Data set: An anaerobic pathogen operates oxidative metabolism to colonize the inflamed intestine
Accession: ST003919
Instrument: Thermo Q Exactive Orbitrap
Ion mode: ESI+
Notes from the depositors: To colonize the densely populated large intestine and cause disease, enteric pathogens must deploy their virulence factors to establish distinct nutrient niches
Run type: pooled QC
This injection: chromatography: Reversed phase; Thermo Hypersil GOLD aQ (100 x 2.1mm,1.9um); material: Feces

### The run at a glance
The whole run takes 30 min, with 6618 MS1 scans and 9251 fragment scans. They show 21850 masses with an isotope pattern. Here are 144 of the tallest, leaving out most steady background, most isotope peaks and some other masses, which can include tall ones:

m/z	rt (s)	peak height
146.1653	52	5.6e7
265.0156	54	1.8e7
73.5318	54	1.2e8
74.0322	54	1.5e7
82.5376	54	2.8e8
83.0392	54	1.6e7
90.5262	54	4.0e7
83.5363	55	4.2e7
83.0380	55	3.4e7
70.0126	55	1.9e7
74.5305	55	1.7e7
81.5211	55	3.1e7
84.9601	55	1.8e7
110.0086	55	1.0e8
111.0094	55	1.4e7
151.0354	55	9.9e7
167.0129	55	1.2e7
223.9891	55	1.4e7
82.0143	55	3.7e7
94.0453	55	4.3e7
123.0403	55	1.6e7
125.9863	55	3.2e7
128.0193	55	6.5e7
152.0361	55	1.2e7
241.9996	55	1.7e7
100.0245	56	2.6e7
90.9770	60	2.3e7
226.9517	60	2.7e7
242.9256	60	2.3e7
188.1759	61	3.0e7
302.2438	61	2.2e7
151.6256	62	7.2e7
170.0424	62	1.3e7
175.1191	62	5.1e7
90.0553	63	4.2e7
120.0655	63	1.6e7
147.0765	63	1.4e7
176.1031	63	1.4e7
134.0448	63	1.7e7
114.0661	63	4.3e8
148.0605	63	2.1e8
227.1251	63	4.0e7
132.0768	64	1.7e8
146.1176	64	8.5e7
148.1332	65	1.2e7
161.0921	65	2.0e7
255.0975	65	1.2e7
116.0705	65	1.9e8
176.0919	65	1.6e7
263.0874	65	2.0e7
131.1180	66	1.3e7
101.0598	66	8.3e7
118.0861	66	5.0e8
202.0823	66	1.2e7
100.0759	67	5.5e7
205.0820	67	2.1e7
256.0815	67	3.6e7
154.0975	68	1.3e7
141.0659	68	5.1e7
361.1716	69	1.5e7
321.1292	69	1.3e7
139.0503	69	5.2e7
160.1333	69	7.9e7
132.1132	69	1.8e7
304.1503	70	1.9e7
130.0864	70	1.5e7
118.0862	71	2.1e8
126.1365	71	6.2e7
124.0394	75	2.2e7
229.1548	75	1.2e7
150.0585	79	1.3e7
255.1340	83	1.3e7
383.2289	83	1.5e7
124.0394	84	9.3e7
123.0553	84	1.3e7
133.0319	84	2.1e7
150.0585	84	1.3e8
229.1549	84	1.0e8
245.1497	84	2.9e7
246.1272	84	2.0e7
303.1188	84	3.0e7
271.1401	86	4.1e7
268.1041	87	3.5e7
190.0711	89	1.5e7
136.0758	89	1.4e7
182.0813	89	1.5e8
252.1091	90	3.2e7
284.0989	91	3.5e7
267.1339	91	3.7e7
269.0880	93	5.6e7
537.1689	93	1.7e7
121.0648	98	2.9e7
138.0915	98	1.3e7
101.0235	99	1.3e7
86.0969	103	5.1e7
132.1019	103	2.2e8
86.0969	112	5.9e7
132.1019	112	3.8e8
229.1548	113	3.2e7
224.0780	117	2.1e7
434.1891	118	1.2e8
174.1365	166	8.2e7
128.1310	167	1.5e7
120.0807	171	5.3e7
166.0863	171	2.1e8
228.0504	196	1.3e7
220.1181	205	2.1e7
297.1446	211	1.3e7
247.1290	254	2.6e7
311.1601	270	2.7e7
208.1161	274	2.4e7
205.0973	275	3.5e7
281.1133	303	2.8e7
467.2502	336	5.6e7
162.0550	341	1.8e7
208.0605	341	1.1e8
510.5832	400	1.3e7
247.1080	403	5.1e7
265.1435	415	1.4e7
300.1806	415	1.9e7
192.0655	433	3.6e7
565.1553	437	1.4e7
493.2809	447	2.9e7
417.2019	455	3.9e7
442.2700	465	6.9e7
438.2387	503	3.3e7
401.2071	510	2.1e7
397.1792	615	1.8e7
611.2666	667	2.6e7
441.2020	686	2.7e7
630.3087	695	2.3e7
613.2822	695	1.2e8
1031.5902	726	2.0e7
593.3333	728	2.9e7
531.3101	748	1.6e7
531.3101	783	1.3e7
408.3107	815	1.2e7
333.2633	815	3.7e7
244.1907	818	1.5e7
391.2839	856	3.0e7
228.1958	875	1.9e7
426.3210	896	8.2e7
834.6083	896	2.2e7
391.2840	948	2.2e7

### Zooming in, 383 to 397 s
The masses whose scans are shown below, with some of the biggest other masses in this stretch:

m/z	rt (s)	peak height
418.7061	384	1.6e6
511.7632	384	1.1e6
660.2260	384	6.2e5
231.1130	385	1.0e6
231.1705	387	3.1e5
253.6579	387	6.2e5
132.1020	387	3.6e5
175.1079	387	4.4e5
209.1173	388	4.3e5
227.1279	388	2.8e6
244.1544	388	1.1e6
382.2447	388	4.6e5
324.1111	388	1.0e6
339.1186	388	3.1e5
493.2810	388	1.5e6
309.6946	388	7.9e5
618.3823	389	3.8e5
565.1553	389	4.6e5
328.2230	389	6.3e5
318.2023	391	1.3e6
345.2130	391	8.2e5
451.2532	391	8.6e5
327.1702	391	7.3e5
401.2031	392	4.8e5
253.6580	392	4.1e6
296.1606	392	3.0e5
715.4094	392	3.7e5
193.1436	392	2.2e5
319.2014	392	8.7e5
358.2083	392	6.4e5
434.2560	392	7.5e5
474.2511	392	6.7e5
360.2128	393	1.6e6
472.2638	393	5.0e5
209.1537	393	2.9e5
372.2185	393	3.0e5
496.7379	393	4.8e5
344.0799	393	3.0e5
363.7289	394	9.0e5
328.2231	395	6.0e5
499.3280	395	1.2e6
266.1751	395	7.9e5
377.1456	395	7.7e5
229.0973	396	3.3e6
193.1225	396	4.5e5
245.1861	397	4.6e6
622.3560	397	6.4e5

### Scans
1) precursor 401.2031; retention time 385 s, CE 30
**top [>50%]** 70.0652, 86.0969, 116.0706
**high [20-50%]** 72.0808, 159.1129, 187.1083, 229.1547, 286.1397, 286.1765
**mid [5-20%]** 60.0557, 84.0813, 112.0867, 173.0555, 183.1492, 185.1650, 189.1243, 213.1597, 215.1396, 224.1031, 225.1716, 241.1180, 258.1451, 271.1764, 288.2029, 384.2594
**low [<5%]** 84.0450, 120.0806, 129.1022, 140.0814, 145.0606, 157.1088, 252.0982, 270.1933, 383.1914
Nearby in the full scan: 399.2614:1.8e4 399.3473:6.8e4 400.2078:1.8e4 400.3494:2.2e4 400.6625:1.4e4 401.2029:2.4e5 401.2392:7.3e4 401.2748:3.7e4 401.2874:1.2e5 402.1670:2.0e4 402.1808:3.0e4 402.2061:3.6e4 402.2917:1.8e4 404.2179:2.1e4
Ion C17H29N4O7+, likely [M+H]+ of C17H28N4O7; structure open.
Peak formulas, by exact mass:
- 286.1765 = C13H24N3O4+
- 286.1397 = C12H20N3O5+
- 271.1764 = C12H23N4O3+
- 258.1451 = C11H20N3O4+
- 252.0982 = C11H14N3O4+
- 241.1180 = C11H17N2O4+
- 229.1547 = C11H21N2O3+
- 225.1716 = C11H21N4O+
- 224.1031 = C10H14N3O3+
- 215.1396 = C10H19N2O3+
- 213.1597 = C11H21N2O2+
- 189.1243 = C8H17N2O3+
- 187.1083 = C8H15N2O3+
- 185.1650 = C10H21N2O+
- 183.1492 = C10H19N2O+
- 173.0555 = C6H9N2O4+
- 159.1129 = C7H15N2O2+
- 157.1088 = C6H13N4O+
- 145.0606 = C5H9N2O3+
- 140.0814 = C6H10N3O+
- 129.1022 = C6H13N2O+
- 116.0706 = C5H10NO2+
- 112.0867 = C5H10N3+
- 86.0969 = C5H12N+
- 84.0813 = C5H10N+
- 72.0808 = C4H10N+
- 70.0652 = C4H8N+

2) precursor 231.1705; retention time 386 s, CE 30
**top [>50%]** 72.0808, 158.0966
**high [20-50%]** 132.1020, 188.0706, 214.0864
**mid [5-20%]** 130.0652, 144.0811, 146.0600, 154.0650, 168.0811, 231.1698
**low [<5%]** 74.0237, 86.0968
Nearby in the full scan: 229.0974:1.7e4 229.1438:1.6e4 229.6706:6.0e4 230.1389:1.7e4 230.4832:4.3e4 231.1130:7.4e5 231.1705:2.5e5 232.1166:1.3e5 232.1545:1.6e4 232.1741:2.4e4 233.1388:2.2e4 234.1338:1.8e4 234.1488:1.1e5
Ion C11H23N2O3+, likely [M+H]+ of C11H22N2O3; structure open. Some main peaks are unassigned, so the spectrum may be mixed. The spectrum may be mixed.

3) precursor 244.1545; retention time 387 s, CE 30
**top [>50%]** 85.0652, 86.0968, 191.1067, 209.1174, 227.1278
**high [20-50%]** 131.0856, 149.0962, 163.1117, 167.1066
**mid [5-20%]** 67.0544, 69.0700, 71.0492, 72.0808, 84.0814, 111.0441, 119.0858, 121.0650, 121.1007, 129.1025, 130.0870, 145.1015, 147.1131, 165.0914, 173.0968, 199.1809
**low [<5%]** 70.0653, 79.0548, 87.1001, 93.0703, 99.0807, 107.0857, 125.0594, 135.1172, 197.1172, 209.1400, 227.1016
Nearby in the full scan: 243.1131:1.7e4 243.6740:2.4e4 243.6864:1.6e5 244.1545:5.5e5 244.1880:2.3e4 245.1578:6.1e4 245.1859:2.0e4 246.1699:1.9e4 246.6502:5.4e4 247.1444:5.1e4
Composition C12H22NO4+; not identified further.
Peak formulas, by exact mass:
- 227.1278 = C12H19O4+ loss of NH3
- 209.1174 = C12H17O3+ loss of H2O + NH3
- 197.1172 = C11H17O3+ loss of CH5NO
- 191.1067 = C12H15O2+ loss of 2 H2O + NH3
- 173.0968 = C12H13O+
- 167.1066 = C10H15O2+ loss of C2H7NO2
- 165.0914 = C10H13O2+
- 163.1117 = C11H15O+
- 149.0962 = C10H13O+
- 145.1015 = C11H13+
- 135.1172 = C10H15+
- 131.0856 = C10H11+
- 121.1007 = C9H13+
- 121.0650 = C8H9O+
- 119.0858 = C9H11+
- 111.0441 = C6H7O2+
- 107.0857 = C8H11+
- 99.0807 = C6H11O+
- 85.0652 = C5H9O+
- 71.0492 = C4H7O+
- 69.0700 = C5H9+
- 67.0544 = C5H7+

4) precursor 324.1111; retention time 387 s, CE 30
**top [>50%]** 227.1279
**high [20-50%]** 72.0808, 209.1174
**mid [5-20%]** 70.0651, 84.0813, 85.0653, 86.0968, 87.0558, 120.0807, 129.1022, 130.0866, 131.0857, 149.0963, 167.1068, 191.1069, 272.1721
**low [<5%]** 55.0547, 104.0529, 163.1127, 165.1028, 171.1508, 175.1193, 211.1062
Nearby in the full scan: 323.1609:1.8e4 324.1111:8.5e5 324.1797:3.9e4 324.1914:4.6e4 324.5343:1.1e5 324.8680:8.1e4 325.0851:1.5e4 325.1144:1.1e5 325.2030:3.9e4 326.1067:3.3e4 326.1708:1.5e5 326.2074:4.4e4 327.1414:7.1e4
Composition C12H22NO7S+; not identified further.
Peak formulas, by exact mass:
- 227.1279 = C12H19O4+ loss of H3NO3S
- 167.1068 = C10H15O2+
- 163.1127 = C11H15O+
- 149.0963 = C10H13O+
- 131.0857 = C10H11+
- 85.0653 = C5H9O+

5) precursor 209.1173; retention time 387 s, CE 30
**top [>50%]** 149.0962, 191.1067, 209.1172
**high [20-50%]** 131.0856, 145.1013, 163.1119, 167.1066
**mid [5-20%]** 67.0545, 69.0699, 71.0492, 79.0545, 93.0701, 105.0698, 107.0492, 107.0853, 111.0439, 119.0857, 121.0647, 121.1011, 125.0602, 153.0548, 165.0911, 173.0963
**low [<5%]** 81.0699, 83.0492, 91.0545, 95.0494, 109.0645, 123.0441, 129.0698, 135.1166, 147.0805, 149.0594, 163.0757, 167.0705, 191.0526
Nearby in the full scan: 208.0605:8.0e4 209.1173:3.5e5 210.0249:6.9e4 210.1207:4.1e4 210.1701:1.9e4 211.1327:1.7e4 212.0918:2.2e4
Appears at about the same time as scan 3, and the two masses fit one molecule, C12H18O4, as [M+NH4]+ there and [M+H-H2O]+ here. So this ion is probably C12H17O3+.
Peak formulas, by exact mass:
- 209.1172 = C12H17O3+ precursor
- 191.1067 = C12H15O2+ loss of H2O
- 173.0963 = C12H13O+ loss of 2 H2O
- 167.1066 = C10H15O2+ loss of C2H2O
- 167.0705 = C9H11O3+ loss of C3H6
- 165.0911 = C10H13O2+ loss of C2H4O
- 163.1119 = C11H15O+ loss of CH2O2
- 163.0757 = C10H11O2+ loss of C2H6O
- 153.0548 = C8H9O3+ loss of C4H8
- 149.0962 = C10H13O+ loss of C2H4O2
- 149.0594 = C9H9O2+ loss of C3H8O
- 147.0805 = C10H11O+ loss of C2H6O2
- 145.1013 = C11H13+ loss of CH2O2 + H2O
- 135.1166 = C10H15+ loss of C2H2O3
- 131.0856 = C10H11+ loss of C2H6O3
- 129.0698 = C10H9+
- 125.0602 = C7H9O2+ loss of C5H8O
- 121.1011 = C9H13+ loss of C3H4O3
- 121.0647 = C8H9O+ loss of C4H8O2
- 119.0857 = C9H11+ loss of C3H6O3
- 111.0439 = C6H7O2+ loss of C6H10O
- 107.0853 = C8H11+
- 107.0492 = C7H7O+
- 105.0698 = C8H9+
- 95.0494 = C6H7O+
- 93.0701 = C7H9+
- 91.0545 = C7H7+
- 81.0699 = C6H9+
- 79.0545 = C6H7+
- 71.0492 = C4H7O+
- 69.0699 = C5H9+
- 67.0545 = C5H7+

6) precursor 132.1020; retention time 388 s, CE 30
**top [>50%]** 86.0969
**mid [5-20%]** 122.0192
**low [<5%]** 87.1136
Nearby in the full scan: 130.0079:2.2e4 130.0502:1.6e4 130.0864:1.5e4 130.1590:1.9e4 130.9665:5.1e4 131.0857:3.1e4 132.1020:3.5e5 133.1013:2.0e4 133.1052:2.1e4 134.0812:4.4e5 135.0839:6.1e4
Composition C6H14NO2+; not identified further. Possibly formed in the source.
Peak formulas, by exact mass:
- 86.0969 = C5H12N+ loss of CH2O2

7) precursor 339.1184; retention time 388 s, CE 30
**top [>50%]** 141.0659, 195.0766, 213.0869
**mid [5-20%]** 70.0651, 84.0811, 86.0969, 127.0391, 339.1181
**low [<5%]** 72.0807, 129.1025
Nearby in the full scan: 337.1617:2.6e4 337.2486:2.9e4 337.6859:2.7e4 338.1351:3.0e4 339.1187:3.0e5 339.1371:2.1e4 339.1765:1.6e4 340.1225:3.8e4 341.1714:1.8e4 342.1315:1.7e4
Formula only (level 4): C15H18N2O7, [M+H]+.
Peak formulas, by exact mass:
- 339.1181 = C15H19N2O7+ precursor
- 213.0869 = C9H13N2O4+
- 195.0766 = C9H11N2O3+
- 141.0659 = C6H9N2O2+
- 127.0391 = C6H7O3+
- 86.0969 = C5H12N+
- 84.0811 = C5H10N+
- 72.0807 = C4H10N+
- 70.0651 = C4H8N+

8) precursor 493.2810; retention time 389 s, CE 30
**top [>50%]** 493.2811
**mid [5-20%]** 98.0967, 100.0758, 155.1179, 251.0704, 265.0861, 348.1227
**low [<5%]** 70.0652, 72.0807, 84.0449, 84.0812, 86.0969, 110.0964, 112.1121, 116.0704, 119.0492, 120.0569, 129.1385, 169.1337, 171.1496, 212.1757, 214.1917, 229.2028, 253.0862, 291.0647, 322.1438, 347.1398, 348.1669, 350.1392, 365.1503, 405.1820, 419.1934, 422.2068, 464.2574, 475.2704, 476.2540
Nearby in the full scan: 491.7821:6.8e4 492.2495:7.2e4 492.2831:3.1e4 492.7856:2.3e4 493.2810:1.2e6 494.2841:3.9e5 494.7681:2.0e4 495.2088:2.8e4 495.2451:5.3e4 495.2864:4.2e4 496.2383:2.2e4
Ion C28H37N4O4+, likely [M+H]+ of C28H36N4O4; structure open.
Chance of each structure for C28H36N4O4 [M+H]+:
- 28% O=C1C2c3cc(ccc3OC2c2ccc(O)cc2)C2CC(O)=NCCCN1CCCCNCCCN2
- 17% O=C1CC2NCCCNCCCCN(CCCN1)C(=O)C=Cc1ccc(O)c(c1)Oc1ccc2cc1
- 5% O=C1CC2NCCCCNCCCN(CCCN1)C(=O)C1c3cc2ccc3OC1c1ccc(O)cc1
- 4% O=C1CC2NCCCNCCCCN(CCCN1)C(=O)C1c3c(cccc32)OC1c1ccc(O)cc1
- 46% other
Peak formulas, by exact mass:
- 493.2811 = C28H37N4O4+ precursor
- 476.2540 = C28H34N3O4+ loss of NH3
- 475.2704 = C28H35N4O3+ loss of H2O
- 422.2068 = C24H28N3O4+ loss of C4H9N
- 405.1820 = C24H25N2O4+ loss of C4H12N2
- 365.1503 = C21H21N2O4+
- 350.1392 = C21H20NO4+
- 348.1227 = C21H18NO4+
- 347.1398 = C21H19N2O3+
- 322.1438 = C20H20NO3+
- 291.0647 = C18H11O4+
- 265.0861 = C17H13O3+
- 253.0862 = C16H13O3+
- 251.0704 = C16H11O3+
- 229.2028 = C11H25N4O+
- 214.1917 = C11H24N3O+
- 212.1757 = C11H22N3O+
- 171.1496 = C9H19N2O+
- 169.1337 = C9H17N2O+
- 155.1179 = C8H15N2O+
- 129.1385 = C7H17N2+
- 119.0492 = C8H7O+
- 116.0704 = C5H10NO2+
- 112.1121 = C7H14N+
- 110.0964 = C7H12N+
- 100.0758 = C5H10NO+
- 98.0967 = C6H12N+
- 86.0969 = C5H12N+
- 84.0812 = C5H10N+
- 84.0449 = C4H6NO+
- 72.0807 = C4H10N+
- 70.0652 = C4H8N+

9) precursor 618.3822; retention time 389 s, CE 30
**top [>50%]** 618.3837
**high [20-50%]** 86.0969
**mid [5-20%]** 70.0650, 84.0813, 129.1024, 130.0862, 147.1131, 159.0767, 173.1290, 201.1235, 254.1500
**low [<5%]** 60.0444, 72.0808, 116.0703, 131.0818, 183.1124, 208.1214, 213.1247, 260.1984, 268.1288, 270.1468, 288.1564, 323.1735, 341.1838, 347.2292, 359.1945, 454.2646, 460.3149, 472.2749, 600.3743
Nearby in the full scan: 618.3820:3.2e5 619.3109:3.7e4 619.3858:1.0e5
Ion C27H52N7O9+, likely [M+H]+ of C27H51N7O9; structure open.
Peak formulas, by exact mass:
- 618.3837 = C27H52N7O9+ precursor
- 347.2292 = C15H31N4O5+
- 270.1468 = C13H16N7+
- 254.1500 = C12H20N3O3+
- 208.1214 = C11H16N2O2+•
- 201.1235 = C9H17N2O3+
- 183.1124 = C9H15N2O2+
- 173.1290 = C8H17N2O2+
- 159.0767 = C6H11N2O3+
- 147.1131 = C6H15N2O2+
- 130.0862 = C6H12NO2+
- 129.1024 = C6H13N2O+
- 86.0969 = C5H12N+
- 84.0813 = C5H10N+
- 72.0808 = C4H10N+
- 70.0650 = C4H8N+
- 60.0444 = C2H6NO+

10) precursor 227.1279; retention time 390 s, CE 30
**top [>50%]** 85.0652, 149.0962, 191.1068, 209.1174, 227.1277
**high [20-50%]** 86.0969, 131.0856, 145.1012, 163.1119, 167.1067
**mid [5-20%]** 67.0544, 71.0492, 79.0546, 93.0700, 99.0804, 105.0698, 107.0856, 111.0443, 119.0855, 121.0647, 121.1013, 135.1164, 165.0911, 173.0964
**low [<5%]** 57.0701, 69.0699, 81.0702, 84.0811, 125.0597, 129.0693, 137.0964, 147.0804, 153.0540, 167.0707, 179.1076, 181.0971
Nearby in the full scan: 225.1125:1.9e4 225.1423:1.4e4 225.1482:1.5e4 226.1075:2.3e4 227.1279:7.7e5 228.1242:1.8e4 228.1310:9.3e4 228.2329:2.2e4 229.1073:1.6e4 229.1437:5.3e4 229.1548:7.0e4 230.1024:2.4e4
Comes out with scan 3, and together they fit one molecule, C12H18O4, as [M+NH4]+ there and [M+H]+ here. From this scan alone: Precursor loses H2O to 209.1174, 2 H2O to 191.1068, C2H4O2 to 167.1067, CH2O2 + H2O to 163.1119. Fragments with one fitting formula: 163.1119 C11H15O+, 149.0962 C10H13O+, 135.1164 C10H15+, 121.1013 C9H13+, 121.0647 C8H9O+, 119.0855 C9H11+, 111.0443 C6H7O2+, 107.0856 C8H11+, 105.0698 C8H9+, 99.0804 C6H11O+, 93.0700 C7H9+, 86.0969 C5H12N+, 85.0652 C5H9O+, 79.0546 C6H7+, 71.0492 C4H7O+, 67.0544 C5H7+. Possible markers: 86.0969 (leucine or isoleucine immonium).

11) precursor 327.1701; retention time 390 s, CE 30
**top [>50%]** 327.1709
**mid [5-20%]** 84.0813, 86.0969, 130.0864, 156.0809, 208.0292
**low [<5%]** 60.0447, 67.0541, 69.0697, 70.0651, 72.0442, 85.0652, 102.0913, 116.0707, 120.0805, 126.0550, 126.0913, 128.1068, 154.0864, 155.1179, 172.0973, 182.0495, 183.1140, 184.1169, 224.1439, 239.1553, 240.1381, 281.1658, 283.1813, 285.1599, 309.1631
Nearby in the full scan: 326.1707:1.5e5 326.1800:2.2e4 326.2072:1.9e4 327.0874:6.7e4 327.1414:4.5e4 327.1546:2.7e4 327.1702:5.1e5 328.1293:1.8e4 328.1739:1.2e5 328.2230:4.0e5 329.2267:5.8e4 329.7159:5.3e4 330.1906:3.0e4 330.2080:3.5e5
Tentative composition C19H23N2O3+.
Peak formulas, by exact mass:
- 327.1709 = C19H23N2O3+ precursor
- 285.1599 = C17H21N2O2+ loss of C2H2O
- 283.1813 = C18H23N2O+ loss of CO2
- 281.1658 = C18H21N2O+ loss of CH2O2
- 240.1381 = C16H18NO+ loss of C3H5NO2
- 224.1439 = C16H18N+
- 172.0973 = C8H14NO3+
- 156.0809 = C11H10N+
- 154.0864 = C8H12NO2+
- 130.0864 = C6H12NO2+
- 128.1068 = C7H14NO+
- 126.0913 = C7H12NO+
- 126.0550 = C6H8NO2+
- 116.0707 = C5H10NO2+
- 102.0913 = C5H12NO+
- 86.0969 = C5H12N+
- 85.0652 = C5H9O+
- 84.0813 = C5H10N+
- 72.0442 = C3H6NO+
- 70.0651 = C4H8N+
- 69.0697 = C5H9+
- 60.0447 = C2H6NO+

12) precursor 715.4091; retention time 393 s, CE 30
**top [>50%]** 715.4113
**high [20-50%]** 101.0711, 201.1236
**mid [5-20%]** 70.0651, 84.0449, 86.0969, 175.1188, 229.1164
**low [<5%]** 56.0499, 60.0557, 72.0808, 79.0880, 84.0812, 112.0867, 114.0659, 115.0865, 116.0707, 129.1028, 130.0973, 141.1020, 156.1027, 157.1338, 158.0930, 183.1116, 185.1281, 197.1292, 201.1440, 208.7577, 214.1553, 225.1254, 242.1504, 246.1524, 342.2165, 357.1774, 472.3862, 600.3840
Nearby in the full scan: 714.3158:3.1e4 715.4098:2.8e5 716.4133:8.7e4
Ion C30H55N10O10+, likely [M+H]+ of C30H54N10O10; structure open.
Peak formulas, by exact mass:
- 715.4113 = C30H55N10O10+ precursor
- 600.3840 = C26H50N9O7+
- 242.1504 = C11H20N3O3+
- 214.1553 = C10H20N3O2+
- 201.1236 = C9H17N2O3+
- 197.1292 = C10H17N2O2+
- 185.1281 = C9H17N2O2+
- 175.1188 = C6H15N4O2+
- 158.0930 = C6H12N3O2+
- 157.1338 = C8H17N2O+
- 156.1027 = C8H14NO2+
- 130.0973 = C5H12N3O+
- 129.1028 = C6H13N2O+
- 116.0707 = C5H10NO2+
- 115.0865 = C5H11N2O+
- 114.0659 = C4H8N3O+
- 112.0867 = C5H10N3+
- 101.0711 = C4H9N2O+
- 86.0969 = C5H12N+
- 84.0812 = C5H10N+
- 84.0449 = C4H6NO+
- 72.0808 = C4H10N+
- 70.0651 = C4H8N+

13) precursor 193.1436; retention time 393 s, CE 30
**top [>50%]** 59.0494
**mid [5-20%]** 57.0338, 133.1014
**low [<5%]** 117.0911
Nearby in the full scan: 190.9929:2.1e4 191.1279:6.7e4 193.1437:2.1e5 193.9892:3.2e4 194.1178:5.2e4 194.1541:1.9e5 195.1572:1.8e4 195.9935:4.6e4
Ion C9H21O4+, likely [M+H]+ of C9H20O4; structure open. Likely class: Organooxygen compounds.
Chance of each structure for C9H20O4 [M+H]+:
- 8% 3-[3-(3-hydroxypropoxy)propoxy]propan-1-ol, OCCCOCCCOCCCO
- 7% 2-[2-(2-hydroxypropoxy)propoxy]propan-1-ol, CC(O)COC(C)COC(C)CO
- 85% other
Peak formulas, by exact mass:
- 59.0494 = C3H7O+
- 57.0338 = C3H5O+

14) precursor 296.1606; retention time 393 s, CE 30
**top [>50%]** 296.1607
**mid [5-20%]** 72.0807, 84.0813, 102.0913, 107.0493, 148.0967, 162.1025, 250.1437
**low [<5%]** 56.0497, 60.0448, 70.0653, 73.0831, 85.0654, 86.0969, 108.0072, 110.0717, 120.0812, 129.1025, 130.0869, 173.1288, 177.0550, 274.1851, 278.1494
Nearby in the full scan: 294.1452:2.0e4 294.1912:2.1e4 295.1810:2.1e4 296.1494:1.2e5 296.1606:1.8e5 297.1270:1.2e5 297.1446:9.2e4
Tentative composition C14H22N3O4+.
Peak formulas, by exact mass:
- 296.1607 = C14H22N3O4+ precursor
- 278.1494 = C14H20N3O3+ loss of H2O
- 177.0550 = C10H9O3+
- 173.1288 = C8H17N2O2+
- 162.1025 = C9H12N3+
- 148.0967 = C6H14NO3+
- 130.0869 = C6H12NO2+
- 129.1025 = C6H13N2O+
- 120.0812 = C8H10N+
- 110.0717 = C5H8N3+
- 107.0493 = C7H7O+
- 102.0913 = C5H12NO+
- 86.0969 = C5H12N+
- 85.0654 = C5H9O+
- 84.0813 = C5H10N+
- 72.0807 = C4H10N+
- 70.0653 = C4H8N+
- 60.0448 = C2H6NO+
- 56.0497 = C3H6N+

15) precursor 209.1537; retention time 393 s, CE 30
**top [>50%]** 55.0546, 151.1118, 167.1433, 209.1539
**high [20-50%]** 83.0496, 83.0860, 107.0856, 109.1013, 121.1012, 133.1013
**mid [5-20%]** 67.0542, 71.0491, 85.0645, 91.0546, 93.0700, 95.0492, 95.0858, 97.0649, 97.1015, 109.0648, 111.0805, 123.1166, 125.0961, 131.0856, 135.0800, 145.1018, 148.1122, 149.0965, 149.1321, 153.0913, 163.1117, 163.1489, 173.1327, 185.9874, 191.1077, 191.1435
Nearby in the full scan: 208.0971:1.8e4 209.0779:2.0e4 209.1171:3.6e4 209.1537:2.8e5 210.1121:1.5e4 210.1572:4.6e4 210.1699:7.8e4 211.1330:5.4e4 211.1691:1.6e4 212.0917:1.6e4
Composition C13H21O2+; not identified further.
Peak formulas, by exact mass:
- 209.1539 = C13H21O2+ precursor
- 191.1435 = C13H19O+ loss of H2O
- 173.1327 = C13H17+ loss of 2 H2O
- 167.1433 = C11H19O+ loss of C2H2O
- 163.1489 = C12H19+ loss of CH2O2
- 163.1117 = C11H15O+ loss of C2H6O
- 153.0913 = C9H13O2+ loss of C4H8
- 151.1118 = C10H15O+ loss of C3H6O
- 149.1321 = C11H17+ loss of C2H4O2
- 149.0965 = C10H13O+ loss of C3H8O
- 145.1018 = C11H13+
- 135.0800 = C9H11O+ loss of C4H10O
- 133.1013 = C10H13+ loss of C3H8O2
- 131.0856 = C10H11+
- 125.0961 = C8H13O+ loss of C5H8O
- 123.1166 = C9H15+ loss of C4H6O2
- 121.1012 = C9H13+ loss of C4H8O2
- 111.0805 = C7H11O+ loss of C6H10O
- 109.1013 = C8H13+
- 109.0648 = C7H9O+
- 107.0856 = C8H11+
- 97.1015 = C7H13+
- 97.0649 = C6H9O+
- 95.0858 = C7H11+
- 95.0492 = C6H7O+
- 93.0700 = C7H9+
- 91.0546 = C7H7+
- 85.0645 = C5H9O+
- 83.0860 = C6H11+
- 83.0496 = C5H7O+
- 71.0491 = C4H7O+
- 67.0542 = C5H7+
- 55.0546 = C4H7+

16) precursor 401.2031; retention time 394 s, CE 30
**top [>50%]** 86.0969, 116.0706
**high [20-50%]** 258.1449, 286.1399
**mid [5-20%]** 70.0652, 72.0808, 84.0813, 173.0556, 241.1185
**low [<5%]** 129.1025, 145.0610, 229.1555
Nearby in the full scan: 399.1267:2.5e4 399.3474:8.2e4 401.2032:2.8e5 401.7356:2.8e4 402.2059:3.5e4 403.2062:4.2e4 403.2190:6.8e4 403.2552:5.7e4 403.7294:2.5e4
Ion C17H29N4O7+, likely [M+H]+ of C17H28N4O7; structure open.
Peak formulas, by exact mass:
- 286.1399 = C12H20N3O5+
- 258.1449 = C11H20N3O4+
- 241.1185 = C11H17N2O4+
- 173.0556 = C6H9N2O4+
- 145.0610 = C5H9N2O3+
- 116.0706 = C5H10NO2+
- 86.0969 = C5H12N+
- 84.0813 = C5H10N+
- 72.0808 = C4H10N+
- 70.0652 = C4H8N+

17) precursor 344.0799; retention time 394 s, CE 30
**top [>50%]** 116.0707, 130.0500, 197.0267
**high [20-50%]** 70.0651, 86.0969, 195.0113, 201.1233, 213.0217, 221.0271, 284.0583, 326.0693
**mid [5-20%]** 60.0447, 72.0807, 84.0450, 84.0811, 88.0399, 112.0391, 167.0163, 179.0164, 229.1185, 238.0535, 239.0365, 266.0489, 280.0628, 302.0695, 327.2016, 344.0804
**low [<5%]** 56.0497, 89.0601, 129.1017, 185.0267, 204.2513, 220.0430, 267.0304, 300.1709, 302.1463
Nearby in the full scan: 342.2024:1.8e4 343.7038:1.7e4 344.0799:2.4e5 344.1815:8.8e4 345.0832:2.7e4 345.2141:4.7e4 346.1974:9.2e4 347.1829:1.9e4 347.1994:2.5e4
Ion C14H18NO7S+, likely [M+H]+ of C14H17NO7S; structure open.
Peak formulas, by exact mass:
- 344.0804 = C14H18NO7S+ precursor
- 326.0693 = C14H16NO6S+ loss of H2O
- 302.0695 = C12H16NO6S+ loss of C2H2O
- 284.0583 = C12H14NO5S+ loss of C2H4O2
- 266.0489 = C12H12NO4S+ loss of C2H6O3
- 239.0365 = C11H11O4S+
- 238.0535 = C11H12NO3S+
- 221.0271 = C11H9O3S+
- 220.0430 = C11H10NO2S+
- 213.0217 = C9H9O4S+
- 197.0267 = C9H9O3S+
- 195.0113 = C9H7O3S+
- 179.0164 = C9H7O2S+
- 167.0163 = C8H7O2S+
- 130.0500 = C5H8NO3+
- 116.0707 = C5H10NO2+
- 112.0391 = C5H6NO2+
- 89.0601 = C4H9O2+
- 88.0399 = C3H6NO2+
- 86.0969 = C5H12N+
- 84.0811 = C5H10N+
- 84.0450 = C4H6NO+
- 72.0807 = C4H10N+
- 70.0651 = C4H8N+
- 60.0447 = C2H6NO+

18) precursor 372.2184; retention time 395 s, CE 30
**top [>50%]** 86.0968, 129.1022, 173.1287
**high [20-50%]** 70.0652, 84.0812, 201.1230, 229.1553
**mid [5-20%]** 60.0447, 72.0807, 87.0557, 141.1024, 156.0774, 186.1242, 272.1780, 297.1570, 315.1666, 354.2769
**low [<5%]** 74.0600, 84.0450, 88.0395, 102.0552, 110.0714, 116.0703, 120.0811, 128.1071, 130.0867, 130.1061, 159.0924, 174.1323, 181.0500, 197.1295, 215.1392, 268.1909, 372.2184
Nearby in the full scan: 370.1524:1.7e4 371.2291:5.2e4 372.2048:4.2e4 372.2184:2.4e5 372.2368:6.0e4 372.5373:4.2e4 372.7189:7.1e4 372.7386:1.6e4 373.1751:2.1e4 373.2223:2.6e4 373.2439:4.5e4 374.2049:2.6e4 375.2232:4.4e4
Fragments with one fitting formula: 141.1024 C7H13N2O+, 129.1022 C6H13N2O+, 87.0557 C3H7N2O+, 86.0968 C5H12N+, 84.0812 C5H10N+, 72.0807 C4H10N+, 70.0652 C4H8N+, 60.0447 C2H6NO+. Possible markers: 86.0968 (leucine or isoleucine immonium), 84.0812 (lysine or pipecolate immonium), 70.0652 (proline immonium).

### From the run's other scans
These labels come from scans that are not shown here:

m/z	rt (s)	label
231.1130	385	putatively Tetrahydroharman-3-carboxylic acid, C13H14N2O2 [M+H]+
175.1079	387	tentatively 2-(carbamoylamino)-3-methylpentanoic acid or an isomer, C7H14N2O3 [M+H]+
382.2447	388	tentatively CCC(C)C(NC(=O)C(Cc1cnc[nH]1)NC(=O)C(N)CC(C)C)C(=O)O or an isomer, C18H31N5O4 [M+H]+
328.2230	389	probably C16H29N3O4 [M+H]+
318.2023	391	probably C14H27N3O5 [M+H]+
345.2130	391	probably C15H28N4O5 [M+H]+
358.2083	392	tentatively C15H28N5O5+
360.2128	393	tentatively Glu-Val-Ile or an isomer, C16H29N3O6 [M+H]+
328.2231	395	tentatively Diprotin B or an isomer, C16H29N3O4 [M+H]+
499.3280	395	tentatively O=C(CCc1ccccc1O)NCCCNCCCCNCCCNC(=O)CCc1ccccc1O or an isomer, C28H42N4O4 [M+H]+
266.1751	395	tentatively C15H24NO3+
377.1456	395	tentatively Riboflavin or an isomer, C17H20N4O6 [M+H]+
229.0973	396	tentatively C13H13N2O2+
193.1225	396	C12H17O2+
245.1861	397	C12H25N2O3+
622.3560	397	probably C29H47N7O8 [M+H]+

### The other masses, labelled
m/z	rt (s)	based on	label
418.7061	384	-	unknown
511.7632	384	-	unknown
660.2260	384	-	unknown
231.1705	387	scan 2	probably C11H22N2O3 [M+H]+ (the spectrum may be mixed)
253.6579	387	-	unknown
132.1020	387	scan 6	C6H14NO2+
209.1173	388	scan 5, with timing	probably [M+H-H2O]+ of the molecule that gives 244.1544 (C12H18O4)
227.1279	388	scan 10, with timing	probably [M+H]+ of the molecule that gives 244.1544 (C12H18O4)
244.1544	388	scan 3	C12H22NO4+, which with 227.1279 and 209.1173 fits [M+NH4]+ of C12H18O4
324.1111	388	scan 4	C12H22NO7S+
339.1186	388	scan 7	probably C15H18N2O7 [M+H]+
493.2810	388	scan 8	probably C28H36N4O4 [M+H]+
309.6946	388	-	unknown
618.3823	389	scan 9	probably C27H51N7O9 [M+H]+
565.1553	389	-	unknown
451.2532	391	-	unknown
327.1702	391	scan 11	tentatively C19H23N2O3+
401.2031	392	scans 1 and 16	probably C17H28N4O7 [M+H]+
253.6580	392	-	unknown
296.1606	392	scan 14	tentatively C14H22N3O4+
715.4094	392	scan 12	probably C30H54N10O10 [M+H]+
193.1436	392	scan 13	probably C9H20O4 [M+H]+
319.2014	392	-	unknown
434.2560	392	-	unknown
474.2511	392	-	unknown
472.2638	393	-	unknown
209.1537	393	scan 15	C13H21O2+
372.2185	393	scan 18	unknown
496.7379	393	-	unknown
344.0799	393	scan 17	probably C14H17NO7S [M+H]+
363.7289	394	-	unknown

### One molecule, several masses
- At 388 s, 3 masses probably come from one molecule, C12H18O4: 244.1544 [M+NH4]+, 227.1279 [M+H]+ and 209.1173 [M+H-H2O]+.